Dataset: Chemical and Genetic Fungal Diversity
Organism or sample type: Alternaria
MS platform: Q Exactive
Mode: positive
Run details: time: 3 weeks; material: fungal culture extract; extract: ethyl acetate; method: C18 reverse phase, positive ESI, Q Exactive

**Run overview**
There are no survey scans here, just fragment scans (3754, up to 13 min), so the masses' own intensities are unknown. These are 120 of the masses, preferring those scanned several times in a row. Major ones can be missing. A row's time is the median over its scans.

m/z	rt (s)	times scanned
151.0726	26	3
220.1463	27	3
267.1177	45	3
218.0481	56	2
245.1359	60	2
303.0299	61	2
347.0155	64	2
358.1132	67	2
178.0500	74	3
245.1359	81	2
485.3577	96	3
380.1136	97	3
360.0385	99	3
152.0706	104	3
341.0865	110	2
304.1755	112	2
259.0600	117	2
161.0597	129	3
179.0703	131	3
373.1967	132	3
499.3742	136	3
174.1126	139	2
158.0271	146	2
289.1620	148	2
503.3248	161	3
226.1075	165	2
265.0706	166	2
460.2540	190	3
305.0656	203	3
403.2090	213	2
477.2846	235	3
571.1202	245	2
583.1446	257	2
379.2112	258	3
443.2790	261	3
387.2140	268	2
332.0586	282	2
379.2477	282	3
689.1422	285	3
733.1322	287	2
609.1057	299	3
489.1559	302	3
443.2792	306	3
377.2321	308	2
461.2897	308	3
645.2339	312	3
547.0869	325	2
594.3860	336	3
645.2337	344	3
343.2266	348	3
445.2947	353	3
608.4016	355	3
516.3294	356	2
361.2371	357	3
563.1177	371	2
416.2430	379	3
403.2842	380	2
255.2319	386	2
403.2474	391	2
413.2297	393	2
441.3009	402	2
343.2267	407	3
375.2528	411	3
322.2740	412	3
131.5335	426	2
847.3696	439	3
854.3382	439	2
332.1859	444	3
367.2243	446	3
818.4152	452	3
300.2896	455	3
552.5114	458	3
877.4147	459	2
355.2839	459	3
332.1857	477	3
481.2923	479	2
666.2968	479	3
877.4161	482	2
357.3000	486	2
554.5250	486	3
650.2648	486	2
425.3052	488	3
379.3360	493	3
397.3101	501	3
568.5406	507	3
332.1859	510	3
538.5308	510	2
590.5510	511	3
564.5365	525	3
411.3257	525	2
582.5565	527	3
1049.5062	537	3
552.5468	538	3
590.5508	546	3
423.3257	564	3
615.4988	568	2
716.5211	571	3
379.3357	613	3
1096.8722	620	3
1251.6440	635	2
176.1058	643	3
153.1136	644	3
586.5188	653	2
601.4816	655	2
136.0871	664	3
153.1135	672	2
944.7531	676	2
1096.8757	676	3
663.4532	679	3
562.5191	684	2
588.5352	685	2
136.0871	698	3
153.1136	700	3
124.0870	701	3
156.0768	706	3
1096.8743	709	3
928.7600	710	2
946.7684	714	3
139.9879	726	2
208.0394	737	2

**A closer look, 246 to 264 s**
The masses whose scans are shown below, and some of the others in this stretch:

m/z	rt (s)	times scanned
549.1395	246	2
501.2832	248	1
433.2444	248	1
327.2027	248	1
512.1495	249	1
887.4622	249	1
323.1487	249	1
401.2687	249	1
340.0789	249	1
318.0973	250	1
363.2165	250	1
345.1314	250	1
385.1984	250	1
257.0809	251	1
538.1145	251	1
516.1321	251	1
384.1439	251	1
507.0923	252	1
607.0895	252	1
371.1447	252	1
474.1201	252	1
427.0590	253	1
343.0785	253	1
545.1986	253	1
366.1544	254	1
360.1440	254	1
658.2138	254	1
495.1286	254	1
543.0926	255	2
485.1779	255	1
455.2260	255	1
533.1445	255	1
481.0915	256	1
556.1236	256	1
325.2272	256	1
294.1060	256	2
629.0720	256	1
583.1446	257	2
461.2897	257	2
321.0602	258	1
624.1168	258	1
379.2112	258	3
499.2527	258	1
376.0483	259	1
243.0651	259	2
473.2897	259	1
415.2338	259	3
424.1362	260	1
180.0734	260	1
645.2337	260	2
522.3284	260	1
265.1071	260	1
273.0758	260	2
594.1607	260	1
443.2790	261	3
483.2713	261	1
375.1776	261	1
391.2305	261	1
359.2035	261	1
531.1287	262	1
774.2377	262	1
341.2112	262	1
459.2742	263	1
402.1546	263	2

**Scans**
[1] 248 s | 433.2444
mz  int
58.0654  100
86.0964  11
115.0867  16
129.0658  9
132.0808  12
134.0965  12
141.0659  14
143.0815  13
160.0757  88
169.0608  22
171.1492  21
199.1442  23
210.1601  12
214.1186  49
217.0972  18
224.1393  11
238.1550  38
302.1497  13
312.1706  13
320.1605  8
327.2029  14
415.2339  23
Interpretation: Tentatively CC(C)CC1NC(=O)C(C)N(C)C(=O)CNC(=O)C(C(O)c2ccccc2)N(C)C1=O or a related isomer (C22H32N4O5, [M+H]+).
Assigned peaks:
- 58.0654 C3H8N+
- 86.0964 C5H12N+
- 115.0867 C5H11N2O+
- 129.0658 C5H9N2O2+
- 132.0808 C9H10N+
- 134.0965 C9H12N+
- 141.0659 C6H9N2O2+
- 143.0815 C6H11N2O2+
- 160.0757 C10H10NO+
- 169.0608 C7H9N2O3+
- 171.1492 C9H19N2O+
- 199.1442 C10H19N2O2+
- 210.1601 C11H20N3O+
- 214.1186 C9H16N3O3+
- 217.0972 C12H13N2O2+
- 224.1393 C11H18N3O2+
- 238.1550 C12H20N3O2+
- 302.1497 C16H20N3O3+
- 312.1706 C18H22N3O2+
- 320.1605 C16H22N3O4+
- 327.2029 C15H27N4O4+
- 415.2339 C22H31N4O4+ loss of H2O

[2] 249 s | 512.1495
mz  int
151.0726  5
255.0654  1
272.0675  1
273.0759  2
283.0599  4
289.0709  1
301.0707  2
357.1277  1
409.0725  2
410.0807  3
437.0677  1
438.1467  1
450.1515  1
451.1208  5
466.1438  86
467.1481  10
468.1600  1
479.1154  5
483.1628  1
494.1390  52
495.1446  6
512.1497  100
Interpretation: Best formula C23H19F2N7O5 as [M+H]+; not identified further.
Assigned peaks:
- 466.1438 C22H18F2N7O3+ loss of CH2O2
- 494.1390 C23H18F2N7O4+ loss of H2O
- 512.1497 C23H20F2N7O5+ (precursor)

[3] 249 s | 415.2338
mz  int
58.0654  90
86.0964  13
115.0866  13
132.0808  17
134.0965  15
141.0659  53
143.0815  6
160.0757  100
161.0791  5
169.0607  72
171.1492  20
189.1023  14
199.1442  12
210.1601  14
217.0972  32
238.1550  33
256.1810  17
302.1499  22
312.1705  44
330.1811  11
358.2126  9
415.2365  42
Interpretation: Tentatively Tentoxin, CC(C)CC1NC(=O)C(C)N(C)C(=O)CNC(=O)C(=Cc2ccccc2)N(C)C1=O or a related isomer (C22H30N4O4, [M+H]+). Class: Carboxylic acids and derivatives.
Assigned peaks:
- 58.0654 C3H8N+
- 86.0964 C5H12N+
- 115.0866 C5H11N2O+
- 132.0808 C9H10N+
- 134.0965 C9H12N+
- 141.0659 C6H9N2O2+
- 143.0815 C6H11N2O2+
- 160.0757 C10H10NO+
- 169.0607 C7H9N2O3+
- 171.1492 C9H19N2O+
- 189.1023 C11H13N2O+
- 199.1442 C10H19N2O2+
- 210.1601 C11H20N3O+
- 217.0972 C12H13N2O2+
- 238.1550 C12H20N3O2+
- 256.1810 C16H22N3+
- 302.1499 C16H20N3O3+
- 312.1705 C18H22N3O2+
- 330.1811 C18H24N3O3+ loss of C4H7NO
- 358.2126 C20H28N3O3+ loss of C2H3NO
- 415.2365 C22H31N4O4+ (precursor)

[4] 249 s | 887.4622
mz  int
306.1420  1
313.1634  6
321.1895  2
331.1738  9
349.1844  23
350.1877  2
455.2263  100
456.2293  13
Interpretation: Comes out with scan 1, and the two masses fit one molecule, C22H32N4O5, as [M+H]+ there and [2M+Na]+ here. Tentatively CC(C)CC1NC(=O)C(C)N(C)C(=O)CNC(=O)C(C(O)c2ccccc2)N(C)C1=O or a related isomer (C22H32N4O5, [2M+Na]+). Class: Carboxylic acids and derivatives. This ion alone may not settle the call.
Assigned peaks:
- 313.1634 C15H22N4NaO2+

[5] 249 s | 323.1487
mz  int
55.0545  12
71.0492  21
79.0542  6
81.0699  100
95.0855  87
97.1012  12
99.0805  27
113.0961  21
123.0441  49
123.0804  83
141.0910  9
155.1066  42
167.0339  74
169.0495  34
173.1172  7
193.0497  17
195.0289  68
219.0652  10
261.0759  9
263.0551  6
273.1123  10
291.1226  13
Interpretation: [M+H]+ of C17H22O6; best candidate, uncertain: COC1CCCC(C)OC(=O)Cc2cc(O)cc(O)c2C(=O)C1.
Structure candidates for C17H22O6 [M+H]+, most likely first:
- COC1CCCC(C)OC(=O)Cc2cc(O)cc(O)c2C(=O)C1 (0.58)
- COC1CCC(=O)c2c(O)cc(O)cc2CC(=O)OC(C)CC1 (0.05)
- something else (0.37)
Assigned peaks:
- 55.0545 C4H7+
- 71.0492 C4H7O+
- 79.0542 C6H7+
- 81.0699 C6H9+
- 95.0855 C7H11+
- 97.1012 C7H13+
- 99.0805 C6H11O+
- 113.0961 C7H13O+
- 123.0441 C7H7O2+
- 123.0804 C8H11O+
- 141.0910 C8H13O2+
- 155.1066 C9H15O2+
- 167.0339 C8H7O4+
- 169.0495 C8H9O4+
- 173.1172 C9H17O3+
- 193.0497 C10H9O4+
- 195.0289 C9H7O5+
- 219.0652 C12H11O4+
- 261.0759 C14H13O5+
- 273.1123 C16H17O4+
- 291.1226 C16H19O5+ loss of CH4O

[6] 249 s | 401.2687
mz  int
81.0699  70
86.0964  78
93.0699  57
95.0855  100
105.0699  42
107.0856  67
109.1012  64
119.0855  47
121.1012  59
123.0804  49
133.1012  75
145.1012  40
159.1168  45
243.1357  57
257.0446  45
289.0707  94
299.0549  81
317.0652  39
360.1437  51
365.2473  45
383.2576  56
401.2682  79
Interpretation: Mass differences fit H2O to 383.2576, 2 H2O to 365.2473. Fragments with one fitting formula: 159.1168 C12H15+, 145.1012 C11H13+, 133.1012 C10H13+, 123.0804 C8H11O+, 121.1012 C9H13+, 119.0855 C9H11+, 109.1012 C8H13+, 107.0856 C8H11+, 105.0699 C8H9+, 95.0855 C7H11+, 93.0699 C7H9+, 86.0964 C5H12N+, 81.0699 C6H9+. No formula scored well. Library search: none.

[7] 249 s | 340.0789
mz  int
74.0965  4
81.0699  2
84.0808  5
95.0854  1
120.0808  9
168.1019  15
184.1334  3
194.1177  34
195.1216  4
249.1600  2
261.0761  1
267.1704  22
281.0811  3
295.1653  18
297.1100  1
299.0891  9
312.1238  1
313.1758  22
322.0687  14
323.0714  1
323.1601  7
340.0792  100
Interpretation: Best ion formula, uncertain: C16H15NNaO6+.

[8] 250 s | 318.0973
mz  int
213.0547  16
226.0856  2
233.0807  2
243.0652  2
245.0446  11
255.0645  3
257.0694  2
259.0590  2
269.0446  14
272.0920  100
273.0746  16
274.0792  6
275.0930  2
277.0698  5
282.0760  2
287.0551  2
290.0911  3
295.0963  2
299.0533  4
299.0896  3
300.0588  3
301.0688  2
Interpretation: C16H16NO6+; most likely C16H15NO6 as [M+H]+. No structure assigned.
Assigned peaks:
- 213.0547 C13H9O3+
- 245.0446 C13H9O5+ loss of C3H7NO
- 269.0446 C15H9O5+
- 272.0920 C15H14NO4+ loss of CH2O2
- 277.0698 C14H13O6+ loss of C2H3N

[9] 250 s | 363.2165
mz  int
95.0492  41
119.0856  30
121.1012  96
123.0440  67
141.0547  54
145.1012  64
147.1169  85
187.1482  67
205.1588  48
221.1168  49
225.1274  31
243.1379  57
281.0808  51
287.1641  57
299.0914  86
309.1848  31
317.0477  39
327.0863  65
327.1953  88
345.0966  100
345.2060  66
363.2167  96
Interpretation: C21H31O5+; most likely C21H30O5 as [M+H]+. No structure assigned.
Assigned peaks:
- 95.0492 C6H7O+
- 119.0856 C9H11+
- 121.1012 C9H13+
- 123.0440 C7H7O2+
- 141.0547 C7H9O3+
- 145.1012 C11H13+
- 147.1169 C11H15+
- 187.1482 C14H19+
- 205.1588 C14H21O+
- 221.1168 C13H17O3+
- 243.1379 C16H19O2+
- 287.1641 C18H23O3+ loss of C3H8O2
- 309.1848 C21H25O2+ loss of 3 H2O
- 327.1953 C21H27O3+ loss of 2 H2O
- 345.2060 C21H29O4+ loss of H2O
- 363.2167 C21H31O5+ (precursor)

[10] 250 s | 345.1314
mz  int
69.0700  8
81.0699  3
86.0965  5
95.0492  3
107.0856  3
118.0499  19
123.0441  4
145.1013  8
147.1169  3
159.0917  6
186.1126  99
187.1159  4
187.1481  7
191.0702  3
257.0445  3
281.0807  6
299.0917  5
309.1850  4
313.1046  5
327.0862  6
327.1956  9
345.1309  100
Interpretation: Elutes with scan 5, and together they fit one molecule, C17H22O6, as [M+H]+ there and [M+Na]+ here. So this ion is probably C17H22NaO6+.

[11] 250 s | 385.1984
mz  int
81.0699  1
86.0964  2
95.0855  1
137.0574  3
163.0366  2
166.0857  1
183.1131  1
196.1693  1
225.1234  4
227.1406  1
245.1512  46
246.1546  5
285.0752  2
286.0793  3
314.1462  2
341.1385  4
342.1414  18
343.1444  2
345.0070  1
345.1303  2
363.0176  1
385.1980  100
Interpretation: Appears at about the same time as scan 9, and the two masses fit one molecule, C21H30O5, as [M+H]+ there and [M+Na]+ here. That would make the ion C21H30NaO5+.
Structure candidates for C21H30O5 [M+Na]+, most likely first:
- Talarolutin A, CC1CC(=O)C2=C(O1)OC1(C)CCC3C(C)(C)C(O)CC(=O)C3(C)C1C2 (0.05)
- CC1CC(=O)C2=C(O1)OC1(C)CCC3(O)C(C)(C)CCC(=O)C3(C)C1C2 (0.04)
- CC(C=O)=CCCC(C)C1=CCC(C)(O)C1CC1=C(O)CCC(O)C1=O (0.03)
- something else (0.88)
Assigned peaks:
- 137.0574 C6H10NaO2+
- 163.0366 C7H8NaO3+
- 245.1512 C14H22NaO2+
- 385.1980 C21H30NaO5+ (precursor)

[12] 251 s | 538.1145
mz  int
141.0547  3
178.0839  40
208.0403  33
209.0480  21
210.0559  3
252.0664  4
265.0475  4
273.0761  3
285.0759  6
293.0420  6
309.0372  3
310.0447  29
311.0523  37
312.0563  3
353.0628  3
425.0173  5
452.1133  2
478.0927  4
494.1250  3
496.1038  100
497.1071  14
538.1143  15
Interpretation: Best ion formula, uncertain: C30H20NO9+. This ion alone may not settle the call.
Assigned peaks:
- 209.0480 C13H7NO2+•
- 252.0664 C15H10NO3+
- 285.0759 C16H13O5+
- 478.0927 C28H16NO7+ loss of C2H4O2
- 496.1038 C28H18NO8+ loss of C2H2O
- 538.1143 C30H20NO9+ (precursor)

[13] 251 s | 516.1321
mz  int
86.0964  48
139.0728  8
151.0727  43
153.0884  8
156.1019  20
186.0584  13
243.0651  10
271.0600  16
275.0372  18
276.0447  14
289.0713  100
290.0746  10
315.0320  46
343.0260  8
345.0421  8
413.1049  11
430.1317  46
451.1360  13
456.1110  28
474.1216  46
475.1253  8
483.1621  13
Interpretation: Mass differences fit C2H2O to 474.1216, C2H4O2 to 456.1110, C3H2O3 to 430.1317. Fragments with one fitting formula: 156.1019 C8H14NO2+, 86.0964 C5H12N+. No formula scored well. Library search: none.

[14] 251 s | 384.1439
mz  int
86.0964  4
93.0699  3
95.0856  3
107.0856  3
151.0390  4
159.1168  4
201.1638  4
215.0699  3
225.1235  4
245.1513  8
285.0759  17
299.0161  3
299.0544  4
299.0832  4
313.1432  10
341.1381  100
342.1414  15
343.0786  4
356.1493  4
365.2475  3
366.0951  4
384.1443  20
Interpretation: Mass differences fit HNCO to 341.1381. Ranked ion formulas (unconfirmed): C21H22NO6+ 0.66. The first would be C21H21NO6 as [M+H]+. If C21H22NO6+: fragment formulas: 341.1381 C20H21O5+, 313.1432 C19H21O4+, 299.0544 C16H11O6+, 285.0759 C16H13O5+, 86.0964 C5H12N+. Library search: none.

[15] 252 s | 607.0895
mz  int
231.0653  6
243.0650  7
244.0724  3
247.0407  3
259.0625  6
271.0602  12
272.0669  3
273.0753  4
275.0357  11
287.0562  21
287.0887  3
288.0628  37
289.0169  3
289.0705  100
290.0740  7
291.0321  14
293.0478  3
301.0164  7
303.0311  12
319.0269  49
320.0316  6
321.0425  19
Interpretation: Best ion formula, uncertain: C30H23O12S+.
Assigned peaks:
- 231.0653 C13H11O4+
- 243.0650 C14H11O4+
- 271.0602 C15H11O5+
- 273.0753 C15H13O5+
- 288.0628 C15H12O6+•
- 289.0705 C15H13O6+
- 291.0321 C14H11O5S+
- 301.0164 C15H9O5S+
- 319.0269 C15H11O6S+
- 321.0425 C15H13O6S+

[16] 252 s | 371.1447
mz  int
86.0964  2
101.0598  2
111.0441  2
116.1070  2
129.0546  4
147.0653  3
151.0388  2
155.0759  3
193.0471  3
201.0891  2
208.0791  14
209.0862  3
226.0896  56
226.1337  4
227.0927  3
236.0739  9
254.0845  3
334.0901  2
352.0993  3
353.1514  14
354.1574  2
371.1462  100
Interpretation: Best ion formula, uncertain: C16H23N2O8+. This ion alone may not settle the call.

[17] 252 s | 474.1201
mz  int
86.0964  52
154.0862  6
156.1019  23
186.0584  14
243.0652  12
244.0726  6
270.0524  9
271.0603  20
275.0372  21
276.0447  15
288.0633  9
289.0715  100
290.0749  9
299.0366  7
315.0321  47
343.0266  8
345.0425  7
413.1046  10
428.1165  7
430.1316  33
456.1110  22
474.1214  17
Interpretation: Mass differences fit CO2 to 430.1316. Fragments with one fitting formula: 156.1019 C8H14NO2+, 154.0862 C8H12NO2+, 86.0964 C5H12N+. Ranked ion formulas (unconfirmed): C23H24NO8S+ 0.09. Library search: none.

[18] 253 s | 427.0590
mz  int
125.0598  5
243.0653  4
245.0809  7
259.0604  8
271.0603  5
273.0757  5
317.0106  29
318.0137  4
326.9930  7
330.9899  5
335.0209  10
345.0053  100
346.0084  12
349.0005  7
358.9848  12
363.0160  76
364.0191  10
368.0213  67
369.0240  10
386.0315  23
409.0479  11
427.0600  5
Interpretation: Mass differences fit H2O to 409.0479. Fragments with one fitting formula: 125.0598 C7H9O2+. No formula scored well. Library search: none.

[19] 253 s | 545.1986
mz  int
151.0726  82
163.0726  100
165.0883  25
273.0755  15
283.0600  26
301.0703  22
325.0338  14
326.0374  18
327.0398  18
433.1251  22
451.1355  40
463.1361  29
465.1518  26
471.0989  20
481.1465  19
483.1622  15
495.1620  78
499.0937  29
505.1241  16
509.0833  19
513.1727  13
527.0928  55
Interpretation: Mass differences fit CH4O to 513.1727. Ranked ion formulas (unconfirmed): C26H34NaO11+ 0.18. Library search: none.

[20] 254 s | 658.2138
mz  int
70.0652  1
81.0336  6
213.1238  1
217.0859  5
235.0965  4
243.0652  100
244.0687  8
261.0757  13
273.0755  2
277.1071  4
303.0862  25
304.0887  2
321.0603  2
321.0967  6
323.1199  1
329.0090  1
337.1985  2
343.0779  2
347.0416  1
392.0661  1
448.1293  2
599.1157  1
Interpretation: Composition C32H36NO14+; not identified further. This ion alone may not settle the call.
Assigned peaks:
- 81.0336 C5H5O+
- 217.0859 C13H13O3+
- 243.0652 C14H11O4+
- 261.0757 C14H13O5+
- 303.0862 C16H15O6+
- 321.0967 C16H17O7+

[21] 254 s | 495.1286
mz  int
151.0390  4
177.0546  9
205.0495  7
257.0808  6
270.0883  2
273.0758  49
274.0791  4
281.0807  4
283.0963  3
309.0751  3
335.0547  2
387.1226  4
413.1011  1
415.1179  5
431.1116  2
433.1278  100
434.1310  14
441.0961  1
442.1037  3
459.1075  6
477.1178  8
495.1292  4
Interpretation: Composition C26H23O10+; not identified further.
Assigned peaks:
- 151.0390 C8H7O3+
- 177.0546 C10H9O3+
- 205.0495 C11H9O4+
- 257.0808 C15H13O4+
- 273.0758 C15H13O5+
- 281.0807 C17H13O4+
- 415.1179 C25H19O6+ loss of CH4O4
- 433.1278 C25H21O7+ loss of CH2O3
- 459.1075 C26H19O8+ loss of 2 H2O
- 477.1178 C26H21O9+ loss of H2O
- 495.1292 C26H23O10+ (precursor)

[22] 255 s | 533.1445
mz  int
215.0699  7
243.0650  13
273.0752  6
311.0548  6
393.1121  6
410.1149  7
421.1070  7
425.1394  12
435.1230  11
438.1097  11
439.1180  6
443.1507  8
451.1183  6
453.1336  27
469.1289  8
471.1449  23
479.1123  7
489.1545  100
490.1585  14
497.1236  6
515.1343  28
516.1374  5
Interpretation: Best ion formula, uncertain: C29H25O10+.
Assigned peaks:
- 215.0699 C13H11O3+
- 243.0650 C14H11O4+
- 273.0752 C15H13O5+
- 311.0548 C17H11O6+
- 393.1121 C26H17O4+
- 421.1070 C27H17O5+
- 425.1394 C27H21O5+
- 435.1230 C28H19O5+
- 438.1097 C27H18O6+•
- 439.1180 C27H19O6+ loss of C2H6O4
- 451.1183 C28H19O6+
- 453.1336 C28H21O6+ loss of CH4O4
- 469.1289 C28H21O7+ loss of CH2O2 + H2O
- 471.1449 C28H23O7+ loss of CH2O3
- 479.1123 C29H19O7+ loss of 3 H2O
- 489.1545 C28H25O8+ loss of CO2
- 497.1236 C29H21O8+ loss of 2 H2O
- 515.1343 C29H23O9+ loss of H2O

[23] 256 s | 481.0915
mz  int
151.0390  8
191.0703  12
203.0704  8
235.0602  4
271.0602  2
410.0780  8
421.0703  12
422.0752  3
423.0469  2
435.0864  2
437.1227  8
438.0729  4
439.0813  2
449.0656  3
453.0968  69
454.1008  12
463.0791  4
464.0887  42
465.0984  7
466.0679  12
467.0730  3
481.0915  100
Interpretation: Level 4: C28H16O8 | [M+H]+.
Assigned peaks:
- 151.0390 C8H7O3+
- 410.0780 C25H14O6+•
- 453.0968 C27H17O7+ loss of CO
- 464.0887 C28H16O7+•
- 466.0679 C27H14O8+•
- 481.0915 C28H17O8+ (precursor)

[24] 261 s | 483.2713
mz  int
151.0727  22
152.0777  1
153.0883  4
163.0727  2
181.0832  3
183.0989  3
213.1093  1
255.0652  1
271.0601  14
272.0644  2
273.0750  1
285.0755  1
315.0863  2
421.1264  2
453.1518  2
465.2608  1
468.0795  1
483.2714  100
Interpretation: Composition C27H40NaO6+; not identified further. This ion alone may not settle the call.
Assigned peaks:
- 151.0727 C7H12NaO2+
- 153.0883 C7H14NaO2+
- 163.0727 C8H12NaO2+
- 181.0832 C8H14NaO3+
- 183.0989 C8H16NaO3+
- 213.1093 C9H18NaO4+
- 255.0652 C15H11O4+
- 465.2608 C27H38NaO5+ loss of H2O
- 483.2714 C27H40NaO6+ (precursor)

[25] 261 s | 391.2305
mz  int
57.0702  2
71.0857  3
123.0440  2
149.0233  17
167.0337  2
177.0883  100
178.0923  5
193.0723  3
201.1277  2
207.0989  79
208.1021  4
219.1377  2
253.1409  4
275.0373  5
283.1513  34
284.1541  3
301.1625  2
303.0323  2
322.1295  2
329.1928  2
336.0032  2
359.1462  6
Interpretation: C15H31N6O6+; most likely C15H30N6O6 as [M+H]+. No structure assigned.
Assigned peaks:
- 149.0233 C8H5O3+
- 177.0883 C7H9N6+
- 207.0989 C8H11N6O+

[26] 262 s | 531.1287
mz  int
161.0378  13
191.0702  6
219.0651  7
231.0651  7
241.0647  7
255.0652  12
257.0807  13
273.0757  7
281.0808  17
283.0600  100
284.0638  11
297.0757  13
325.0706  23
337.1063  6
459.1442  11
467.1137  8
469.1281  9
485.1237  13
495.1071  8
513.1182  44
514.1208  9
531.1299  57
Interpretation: Composition C29H23O10+; not identified further.
Assigned peaks:
- 191.0702 C11H11O3+
- 219.0651 C12H11O4+
- 231.0651 C13H11O4+
- 255.0652 C15H11O4+
- 257.0807 C15H13O4+
- 273.0757 C15H13O5+
- 281.0808 C17H13O4+
- 283.0600 C16H11O5+
- 297.0757 C17H13O5+
- 325.0706 C18H13O6+
- 337.1063 C20H17O5+
- 459.1442 C27H23O7+ loss of C2O3
- 467.1137 C28H19O7+ loss of CH2O2 + H2O
- 469.1281 C28H21O7+ loss of CH2O3
- 485.1237 C28H21O8+ loss of CH2O2
- 495.1071 C29H19O8+ loss of 2 H2O
- 513.1182 C29H21O9+ loss of H2O
- 531.1299 C29H23O10+ (precursor)

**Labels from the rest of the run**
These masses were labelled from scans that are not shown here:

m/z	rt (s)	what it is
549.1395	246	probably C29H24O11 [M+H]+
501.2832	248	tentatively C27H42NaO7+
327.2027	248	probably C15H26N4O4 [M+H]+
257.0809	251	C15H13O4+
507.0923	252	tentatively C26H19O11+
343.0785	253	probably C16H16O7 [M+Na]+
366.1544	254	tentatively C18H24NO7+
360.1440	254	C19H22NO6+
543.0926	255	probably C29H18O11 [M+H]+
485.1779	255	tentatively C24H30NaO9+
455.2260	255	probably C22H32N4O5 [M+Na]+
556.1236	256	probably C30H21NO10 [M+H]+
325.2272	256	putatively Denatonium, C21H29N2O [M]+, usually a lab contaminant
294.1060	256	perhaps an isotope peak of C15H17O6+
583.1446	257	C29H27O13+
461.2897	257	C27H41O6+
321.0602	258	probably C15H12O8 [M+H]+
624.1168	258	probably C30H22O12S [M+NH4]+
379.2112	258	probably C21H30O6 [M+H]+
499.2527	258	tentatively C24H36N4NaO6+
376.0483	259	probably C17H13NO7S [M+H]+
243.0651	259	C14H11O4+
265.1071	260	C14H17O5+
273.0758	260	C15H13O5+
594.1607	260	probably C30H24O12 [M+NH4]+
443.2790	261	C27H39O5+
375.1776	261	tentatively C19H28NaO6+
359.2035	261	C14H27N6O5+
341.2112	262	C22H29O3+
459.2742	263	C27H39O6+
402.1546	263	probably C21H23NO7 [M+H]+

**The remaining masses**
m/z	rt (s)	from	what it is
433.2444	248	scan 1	tentatively CC(C)CC1NC(=O)C(C)N(C)C(=O)CNC(=O)C(C(O)c2ccccc2)N(C)C1=O or an isomer, C22H32N4O5 [M+H]+
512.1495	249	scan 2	probably C23H19F2N7O5 [M+H]+
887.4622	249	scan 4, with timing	probably [2M+Na]+ of the molecule that gives 433.2444 (C22H32N4O5)
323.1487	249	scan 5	tentatively COC1CCCC(C)OC(=O)Cc2cc(O)cc(O)c2C(=O)C1, C17H22O6 [M+H]+
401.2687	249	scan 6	no label
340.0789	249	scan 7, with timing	probably [M+Na]+ of the molecule that gives 318.0973 (C16H15NO6)
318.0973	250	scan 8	probably C16H15NO6 [M+H]+
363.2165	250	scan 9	probably C21H30O5 [M+H]+
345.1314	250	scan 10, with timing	probably [M+Na]+ of the molecule that gives 323.1487 (tentatively COC1CCCC(C)OC(=O)Cc2cc(O)cc(O)c2C(=O)C1)
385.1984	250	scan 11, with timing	probably [M+Na]+ of the molecule that gives 363.2165 (C21H30O5)
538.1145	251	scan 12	tentatively C30H20NO9+
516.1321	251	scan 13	no label
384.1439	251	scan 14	no label
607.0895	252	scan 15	tentatively C30H23O12S+
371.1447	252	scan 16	tentatively C16H23N2O8+
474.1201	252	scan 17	no label
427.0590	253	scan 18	no label
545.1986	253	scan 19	no label
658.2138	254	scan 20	probably C32H36NO14+
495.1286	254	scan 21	C26H23O10+
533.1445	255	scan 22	tentatively C29H25O10+
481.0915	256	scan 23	probably C28H16O8 [M+H]+
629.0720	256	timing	probably [M+Na]+ of the molecule that gives 624.1168 (C30H22O12S)
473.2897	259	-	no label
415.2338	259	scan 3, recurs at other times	tentatively Tentoxin or an isomer, C22H30N4O4 [M+H]+ (perhaps background, or a peak's tail)
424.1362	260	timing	probably [M+Na]+ of the molecule that gives 402.1546 (C21H23NO7)
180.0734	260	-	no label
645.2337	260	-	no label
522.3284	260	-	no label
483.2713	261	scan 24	probably C27H40NaO6+
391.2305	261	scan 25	probably C15H30N6O6 [M+H]+
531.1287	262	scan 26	C29H23O10+
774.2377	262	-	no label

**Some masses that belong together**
- At 248 s, 2 masses probably come from one molecule, tentatively CC(C)CC1NC(=O)C(C)N(C)C(=O)CNC(=O)C(C(O)c2ccccc2)N(C)C1=O or an isomer (C22H32N4O5): 433.2444 [M+H]+ and 887.4622 [2M+Na]+.
- At 249 s, 2 masses probably come from one molecule, tentatively COC1CCCC(C)OC(=O)Cc2cc(O)cc(O)c2C(=O)C1 (C17H22O6): 323.1487 [M+H]+ and 345.1314 [M+Na]+.
- At 250 s, 2 masses probably come from one molecule, C16H15NO6: 318.0973 [M+H]+ and 340.0789 [M+Na]+.
- At 250 s, 2 masses probably come from one molecule, C21H30O5: 363.2165 [M+H]+ and 385.1984 [M+Na]+.
- At 258 s, 2 masses probably come from one molecule, C30H22O12S: 624.1168 [M+NH4]+ and 629.0720 [M+Na]+.
- At 263 s, 2 masses probably come from one molecule, C21H23NO7: 402.1546 [M+H]+ and 424.1362 [M+Na]+.